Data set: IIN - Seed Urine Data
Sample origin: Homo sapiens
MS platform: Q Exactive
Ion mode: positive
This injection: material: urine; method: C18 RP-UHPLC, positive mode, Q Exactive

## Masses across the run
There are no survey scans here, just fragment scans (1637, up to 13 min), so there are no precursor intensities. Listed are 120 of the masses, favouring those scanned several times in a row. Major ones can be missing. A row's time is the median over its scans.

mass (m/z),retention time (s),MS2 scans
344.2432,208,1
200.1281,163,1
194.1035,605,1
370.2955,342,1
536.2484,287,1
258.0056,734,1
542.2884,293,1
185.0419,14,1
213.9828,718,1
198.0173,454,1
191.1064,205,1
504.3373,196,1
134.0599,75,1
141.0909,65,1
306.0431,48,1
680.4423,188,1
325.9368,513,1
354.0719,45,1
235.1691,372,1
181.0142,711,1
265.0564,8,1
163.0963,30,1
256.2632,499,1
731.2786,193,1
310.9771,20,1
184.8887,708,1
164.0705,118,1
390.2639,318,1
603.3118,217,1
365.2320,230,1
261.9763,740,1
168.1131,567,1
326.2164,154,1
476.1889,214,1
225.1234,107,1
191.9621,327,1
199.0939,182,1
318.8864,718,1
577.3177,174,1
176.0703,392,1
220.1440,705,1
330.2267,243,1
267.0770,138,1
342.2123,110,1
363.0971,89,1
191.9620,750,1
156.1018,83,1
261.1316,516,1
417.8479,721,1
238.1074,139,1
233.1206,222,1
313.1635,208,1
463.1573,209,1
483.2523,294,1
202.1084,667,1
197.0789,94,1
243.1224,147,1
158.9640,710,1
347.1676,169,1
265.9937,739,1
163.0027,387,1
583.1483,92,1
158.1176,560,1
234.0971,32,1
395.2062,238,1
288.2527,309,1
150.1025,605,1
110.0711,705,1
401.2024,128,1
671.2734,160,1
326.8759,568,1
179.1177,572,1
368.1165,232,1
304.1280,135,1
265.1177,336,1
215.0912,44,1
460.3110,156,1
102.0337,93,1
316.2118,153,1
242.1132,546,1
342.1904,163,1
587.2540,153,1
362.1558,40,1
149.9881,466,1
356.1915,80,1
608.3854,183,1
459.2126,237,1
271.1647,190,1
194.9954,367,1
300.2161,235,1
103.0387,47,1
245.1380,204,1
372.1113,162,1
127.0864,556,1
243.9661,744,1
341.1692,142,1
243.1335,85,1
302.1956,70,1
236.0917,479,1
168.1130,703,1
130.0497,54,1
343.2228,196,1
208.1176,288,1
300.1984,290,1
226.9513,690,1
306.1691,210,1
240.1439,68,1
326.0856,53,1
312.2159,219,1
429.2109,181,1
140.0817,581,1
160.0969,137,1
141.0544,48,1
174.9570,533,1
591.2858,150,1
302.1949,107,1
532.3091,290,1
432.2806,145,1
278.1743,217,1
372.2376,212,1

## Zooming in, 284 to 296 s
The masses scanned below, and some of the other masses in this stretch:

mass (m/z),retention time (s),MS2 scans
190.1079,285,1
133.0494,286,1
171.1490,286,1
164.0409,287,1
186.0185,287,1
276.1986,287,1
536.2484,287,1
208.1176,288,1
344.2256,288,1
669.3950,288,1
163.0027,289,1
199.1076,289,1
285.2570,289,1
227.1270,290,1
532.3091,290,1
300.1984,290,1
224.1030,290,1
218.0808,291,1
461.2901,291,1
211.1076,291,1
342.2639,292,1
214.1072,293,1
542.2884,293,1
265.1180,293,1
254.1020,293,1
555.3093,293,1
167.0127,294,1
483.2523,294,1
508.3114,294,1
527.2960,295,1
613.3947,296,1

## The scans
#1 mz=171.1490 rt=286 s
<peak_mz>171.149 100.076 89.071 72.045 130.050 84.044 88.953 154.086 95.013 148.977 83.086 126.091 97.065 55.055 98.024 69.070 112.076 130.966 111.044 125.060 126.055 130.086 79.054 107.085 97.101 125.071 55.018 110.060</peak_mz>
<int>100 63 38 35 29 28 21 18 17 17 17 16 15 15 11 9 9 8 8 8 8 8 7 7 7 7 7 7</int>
Assigned product ions: 100.076 C5H10NO+, 89.071 C3H9N2O+, 84.044 C4H6NO+, 72.045 C3H6NO+. Likely formula C9H18N2O ([M+H]+, ion C9H19N2O+).

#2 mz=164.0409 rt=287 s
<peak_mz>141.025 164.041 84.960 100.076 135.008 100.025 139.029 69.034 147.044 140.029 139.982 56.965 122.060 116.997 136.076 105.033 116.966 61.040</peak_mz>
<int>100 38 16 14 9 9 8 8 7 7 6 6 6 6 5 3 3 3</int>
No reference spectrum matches. No confident formula.

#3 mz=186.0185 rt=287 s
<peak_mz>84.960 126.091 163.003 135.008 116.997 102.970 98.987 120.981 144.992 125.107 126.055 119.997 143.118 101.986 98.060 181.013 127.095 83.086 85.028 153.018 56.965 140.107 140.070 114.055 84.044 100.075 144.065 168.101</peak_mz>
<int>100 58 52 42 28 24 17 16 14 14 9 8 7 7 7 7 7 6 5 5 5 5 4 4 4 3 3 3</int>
Best ion formula, uncertain: C10H4NO3+. May be an in-source fragment. Some main peaks are unassigned, so the spectrum may be mixed.

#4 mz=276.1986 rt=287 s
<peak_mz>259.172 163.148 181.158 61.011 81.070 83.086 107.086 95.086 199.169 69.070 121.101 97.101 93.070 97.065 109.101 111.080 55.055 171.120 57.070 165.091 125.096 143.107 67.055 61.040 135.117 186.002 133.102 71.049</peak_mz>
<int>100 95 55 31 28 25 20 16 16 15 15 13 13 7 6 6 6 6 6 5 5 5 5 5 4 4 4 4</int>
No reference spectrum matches. Formula candidates: C14H30NO2S+ 0.87. If right, neutral C14H29NO2S, [M+H]+. Under C14H30NO2S+: peaks explained: 259.172 C14H27O2S+, 181.158 C12H21O+, 163.148 C12H19+, 61.011 C2H5S+. Losses from the precursor: NH3 to 259.172.

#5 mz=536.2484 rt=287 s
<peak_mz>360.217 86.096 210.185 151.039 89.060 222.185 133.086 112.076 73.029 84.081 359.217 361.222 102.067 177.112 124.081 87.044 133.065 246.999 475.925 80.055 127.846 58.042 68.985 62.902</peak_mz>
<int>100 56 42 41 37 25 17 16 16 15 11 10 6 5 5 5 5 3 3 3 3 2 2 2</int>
Assigned product ions: 360.217 C21H30NO4+, 210.185 C13H24NO+, 86.096 C5H12N+. Likely formula C27H37NO10 ([M+H]+, ion C27H38NO10+).

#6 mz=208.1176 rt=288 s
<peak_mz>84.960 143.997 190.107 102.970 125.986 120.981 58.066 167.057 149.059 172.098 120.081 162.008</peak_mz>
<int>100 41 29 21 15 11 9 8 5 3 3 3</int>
Best ion formula, uncertain: C8H18NO5+. This ion alone may not settle the call. Some main peaks are unassigned, so the spectrum may be mixed.

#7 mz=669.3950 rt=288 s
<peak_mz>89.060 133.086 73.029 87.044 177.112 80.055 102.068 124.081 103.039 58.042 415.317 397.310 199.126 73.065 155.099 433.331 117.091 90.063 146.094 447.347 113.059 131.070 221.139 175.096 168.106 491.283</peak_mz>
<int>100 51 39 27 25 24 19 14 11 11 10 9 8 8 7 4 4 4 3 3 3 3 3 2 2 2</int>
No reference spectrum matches. No confident formula. Fragments with one fitting formula: 133.086 C6H13O3+, 103.039 C4H7O3+, 89.060 C4H9O2+, 87.044 C4H7O2+, 73.029 C3H5O2+.

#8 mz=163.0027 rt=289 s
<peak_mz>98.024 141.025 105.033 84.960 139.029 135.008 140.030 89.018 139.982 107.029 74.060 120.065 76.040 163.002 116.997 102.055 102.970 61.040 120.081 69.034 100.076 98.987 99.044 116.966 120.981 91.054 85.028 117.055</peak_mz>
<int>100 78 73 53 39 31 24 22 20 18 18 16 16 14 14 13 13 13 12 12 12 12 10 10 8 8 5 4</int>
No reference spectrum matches. No confident formula. Losses from the precursor: CO to 135.008, CH2O2 to 116.997, CH2O2 + H2O to 98.987. Fragments with one fitting formula: 98.024 C4H4NO2+.

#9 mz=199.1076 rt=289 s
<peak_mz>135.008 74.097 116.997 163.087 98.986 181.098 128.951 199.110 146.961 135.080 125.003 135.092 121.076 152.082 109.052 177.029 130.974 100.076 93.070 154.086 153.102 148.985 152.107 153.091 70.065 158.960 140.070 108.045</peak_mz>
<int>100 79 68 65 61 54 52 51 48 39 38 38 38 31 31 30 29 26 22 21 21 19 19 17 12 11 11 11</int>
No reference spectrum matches. No confident formula. Losses from the precursor: H2O to 181.098, 2 H2O to 163.087, CH3NO to 154.086, CH2O2 + H2O to 135.092. Fragments with one fitting formula: 135.092 C8H11N2+, 121.076 C7H9N2+, 100.076 C5H10NO+, 93.070 C7H9+, 74.097 C4H12N+.

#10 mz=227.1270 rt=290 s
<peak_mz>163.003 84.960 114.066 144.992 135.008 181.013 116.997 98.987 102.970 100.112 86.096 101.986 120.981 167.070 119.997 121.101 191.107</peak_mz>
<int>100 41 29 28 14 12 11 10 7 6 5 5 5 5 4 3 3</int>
Best ion formula, uncertain: C12H19O4+. This spectrum alone may not be enough to confirm it. Some main peaks are unassigned, so the spectrum may be mixed.

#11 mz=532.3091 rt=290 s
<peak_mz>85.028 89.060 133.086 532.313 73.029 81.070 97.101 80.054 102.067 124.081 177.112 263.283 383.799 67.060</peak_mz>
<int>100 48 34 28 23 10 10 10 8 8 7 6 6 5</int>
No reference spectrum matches. Formula candidates: C24H47NNaO10+ 0.44; C26H46NO10+ 0.14. Fragments with one fitting formula: 133.086 C6H13O3+, 89.060 C4H9O2+, 85.028 C4H5O2+, 81.070 C6H9+, 73.029 C3H5O2+.

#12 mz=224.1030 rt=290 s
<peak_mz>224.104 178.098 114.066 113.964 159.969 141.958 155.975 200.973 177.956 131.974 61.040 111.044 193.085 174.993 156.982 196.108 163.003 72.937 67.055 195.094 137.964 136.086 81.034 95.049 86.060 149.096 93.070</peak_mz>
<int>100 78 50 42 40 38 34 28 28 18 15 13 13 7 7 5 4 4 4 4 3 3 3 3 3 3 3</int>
Best ion formula, uncertain: C10H14N3O3+. This spectrum alone may not be enough to confirm it.

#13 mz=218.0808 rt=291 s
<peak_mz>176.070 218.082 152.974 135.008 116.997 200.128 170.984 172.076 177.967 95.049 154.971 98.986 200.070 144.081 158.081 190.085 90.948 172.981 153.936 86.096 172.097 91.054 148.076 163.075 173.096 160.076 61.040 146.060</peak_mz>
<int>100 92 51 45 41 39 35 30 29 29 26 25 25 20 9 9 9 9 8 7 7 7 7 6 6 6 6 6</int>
Best ion formula, uncertain: C12H12NO3+. This spectrum alone may not be enough to confirm it.

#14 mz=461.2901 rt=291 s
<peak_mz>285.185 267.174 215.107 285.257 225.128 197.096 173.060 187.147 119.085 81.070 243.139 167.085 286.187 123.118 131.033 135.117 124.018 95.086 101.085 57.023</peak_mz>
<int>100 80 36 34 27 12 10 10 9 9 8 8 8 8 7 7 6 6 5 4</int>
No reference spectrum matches. Formula candidates: C27H41O6+ 0.72; C28H37N4O2+ 0.20. Under C27H41O6+: peaks explained: 285.257 C21H33+, 285.185 C19H25O2+, 267.174 C19H23O+, 215.107 C14H15O2+.

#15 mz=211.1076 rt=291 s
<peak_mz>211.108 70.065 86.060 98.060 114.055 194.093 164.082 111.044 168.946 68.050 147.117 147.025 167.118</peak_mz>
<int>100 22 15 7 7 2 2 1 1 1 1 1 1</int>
Fragment formulas: 114.055 C5H8NO2+, 98.060 C5H8NO+, 86.060 C4H8NO+, 70.065 C4H8N+. Tentatively Cyclic-Pro-hyp, O=C1C2CC(O)CN2C(=O)C2CCCN12 or a related isomer (C10H14N2O3, [M+H]+). Class: Carboxylic acids and derivatives.

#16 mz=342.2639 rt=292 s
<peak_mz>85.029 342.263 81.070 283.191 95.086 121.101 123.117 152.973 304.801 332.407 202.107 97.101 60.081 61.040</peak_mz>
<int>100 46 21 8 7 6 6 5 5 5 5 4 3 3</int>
Fragments: 85.029 C4H5O2+, 81.070 C6H9+. [M+H]+ of CAR 12:1, C19H35NO4 (rule-based lipid annotation).

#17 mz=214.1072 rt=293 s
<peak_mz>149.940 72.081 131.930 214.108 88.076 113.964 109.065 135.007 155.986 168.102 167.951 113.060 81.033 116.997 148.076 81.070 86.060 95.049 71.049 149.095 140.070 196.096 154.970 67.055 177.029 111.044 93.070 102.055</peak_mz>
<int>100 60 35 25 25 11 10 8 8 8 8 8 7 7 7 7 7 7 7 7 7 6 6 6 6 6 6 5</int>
Best ion formula, uncertain: C10H16NO4+. This scan alone may not settle the call.

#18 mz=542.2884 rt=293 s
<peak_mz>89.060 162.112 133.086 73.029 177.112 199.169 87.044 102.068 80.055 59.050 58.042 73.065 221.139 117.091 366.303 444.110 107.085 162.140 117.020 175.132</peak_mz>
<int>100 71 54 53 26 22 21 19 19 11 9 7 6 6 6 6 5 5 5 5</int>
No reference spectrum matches. Formula candidates: C26H44N3O7S+ 0.09. Fragments with one fitting formula: 133.086 C6H13O3+, 89.060 C4H9O2+, 87.044 C4H7O2+, 73.029 C3H5O2+, 59.050 C3H7O+.

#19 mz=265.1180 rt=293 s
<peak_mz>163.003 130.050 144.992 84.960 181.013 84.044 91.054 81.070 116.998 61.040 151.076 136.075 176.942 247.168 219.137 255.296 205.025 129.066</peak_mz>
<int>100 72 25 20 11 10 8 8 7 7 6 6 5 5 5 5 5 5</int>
Assigned product ions: 130.050 C5H8NO3+, 91.054 C7H7+, 84.044 C4H6NO+, 81.070 C6H9+. Likely Phenylacetylglutamine, NC(=O)CCC(NC(=O)Cc1ccccc1)C(=O)O (C13H16N2O4, [M+H]+). Class: Carboxylic acids and derivatives.
Candidates for C13H16N2O4 [M+H]+, with the chance of each: Phenylacetylglutamine, NC(=O)CCC(NC(=O)Cc1ccccc1)C(=O)O: 0.89; not listed: 0.11

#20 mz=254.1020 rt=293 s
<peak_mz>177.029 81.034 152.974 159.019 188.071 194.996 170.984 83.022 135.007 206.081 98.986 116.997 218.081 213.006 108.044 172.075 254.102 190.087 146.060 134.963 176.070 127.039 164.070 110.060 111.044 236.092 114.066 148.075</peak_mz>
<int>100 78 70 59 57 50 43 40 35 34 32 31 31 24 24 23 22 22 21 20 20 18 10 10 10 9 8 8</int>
Reads as calcium adduct ion (CaC6H20N3O5+).

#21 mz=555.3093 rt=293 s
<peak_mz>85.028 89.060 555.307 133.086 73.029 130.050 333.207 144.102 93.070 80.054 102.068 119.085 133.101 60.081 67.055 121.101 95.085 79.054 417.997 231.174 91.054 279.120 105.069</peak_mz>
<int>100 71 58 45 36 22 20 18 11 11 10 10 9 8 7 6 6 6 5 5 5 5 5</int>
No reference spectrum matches. Formula candidates: C28H47N2O7S+ 0.19. Fragments with one fitting formula: 133.086 C6H13O3+, 130.050 C5H8NO3+, 89.060 C4H9O2+, 85.028 C4H5O2+, 73.029 C3H5O2+.

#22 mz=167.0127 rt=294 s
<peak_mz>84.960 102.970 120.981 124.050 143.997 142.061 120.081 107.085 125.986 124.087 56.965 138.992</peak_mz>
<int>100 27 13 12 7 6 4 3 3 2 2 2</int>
Likely inorganic or metal-containing ion. This scan alone may not settle the call.

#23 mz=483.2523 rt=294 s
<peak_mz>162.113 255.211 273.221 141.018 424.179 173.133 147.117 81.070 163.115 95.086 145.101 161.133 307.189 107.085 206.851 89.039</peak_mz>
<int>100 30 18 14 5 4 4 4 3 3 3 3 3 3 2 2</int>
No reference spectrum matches. Formula candidates: C24H39N2O6S+ 0.22. Fragments with one fitting formula: 162.113 C7H16NO3+.

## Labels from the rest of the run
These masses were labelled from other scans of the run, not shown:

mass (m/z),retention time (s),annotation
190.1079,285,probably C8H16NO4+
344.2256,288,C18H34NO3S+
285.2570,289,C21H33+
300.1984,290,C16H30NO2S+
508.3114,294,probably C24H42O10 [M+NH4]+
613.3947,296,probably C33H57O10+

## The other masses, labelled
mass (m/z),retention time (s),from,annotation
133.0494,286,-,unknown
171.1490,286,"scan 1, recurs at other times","probably C9H18N2O [M+H]+ (perhaps background, or a peak's tail)"
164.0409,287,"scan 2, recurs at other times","unknown (perhaps background, or a peak's tail)"
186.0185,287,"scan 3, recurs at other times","tentatively C10H4NO3+ (the spectrum may be mixed) (perhaps background, or a peak's tail)"
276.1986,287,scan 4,unknown
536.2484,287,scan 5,probably C27H37NO10 [M+H]+
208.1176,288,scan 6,tentatively C8H18NO5+ (the spectrum may be mixed)
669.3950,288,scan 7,unknown
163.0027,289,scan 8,unknown
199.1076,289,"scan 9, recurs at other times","unknown (perhaps background, or a peak's tail)"
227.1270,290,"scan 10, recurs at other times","tentatively C12H19O4+ (the spectrum may be mixed) (perhaps background, or a peak's tail)"
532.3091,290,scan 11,unknown
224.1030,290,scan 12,tentatively C10H14N3O3+
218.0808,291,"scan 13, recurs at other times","tentatively C12H12NO3+ (perhaps background, or a peak's tail)"
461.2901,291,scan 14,unknown
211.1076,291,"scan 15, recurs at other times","tentatively Cyclic-Pro-hyp or an isomer, C10H14N2O3 [M+H]+ (perhaps background, or a peak's tail)"
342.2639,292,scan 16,"CAR 12:1, C19H35NO4 [M+H]+"
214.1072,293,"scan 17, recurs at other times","tentatively C10H16NO4+ (perhaps background, or a peak's tail)"
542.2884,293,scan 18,unknown
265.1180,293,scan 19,"likely Phenylacetylglutamine, C13H16N2O4 [M+H]+"
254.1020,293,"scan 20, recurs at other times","probably a calcium adduct ion (perhaps background, or a peak's tail)"
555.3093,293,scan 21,unknown
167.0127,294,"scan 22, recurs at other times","probably an inorganic or metal-containing ion (perhaps background, or a peak's tail)"
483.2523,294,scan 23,unknown
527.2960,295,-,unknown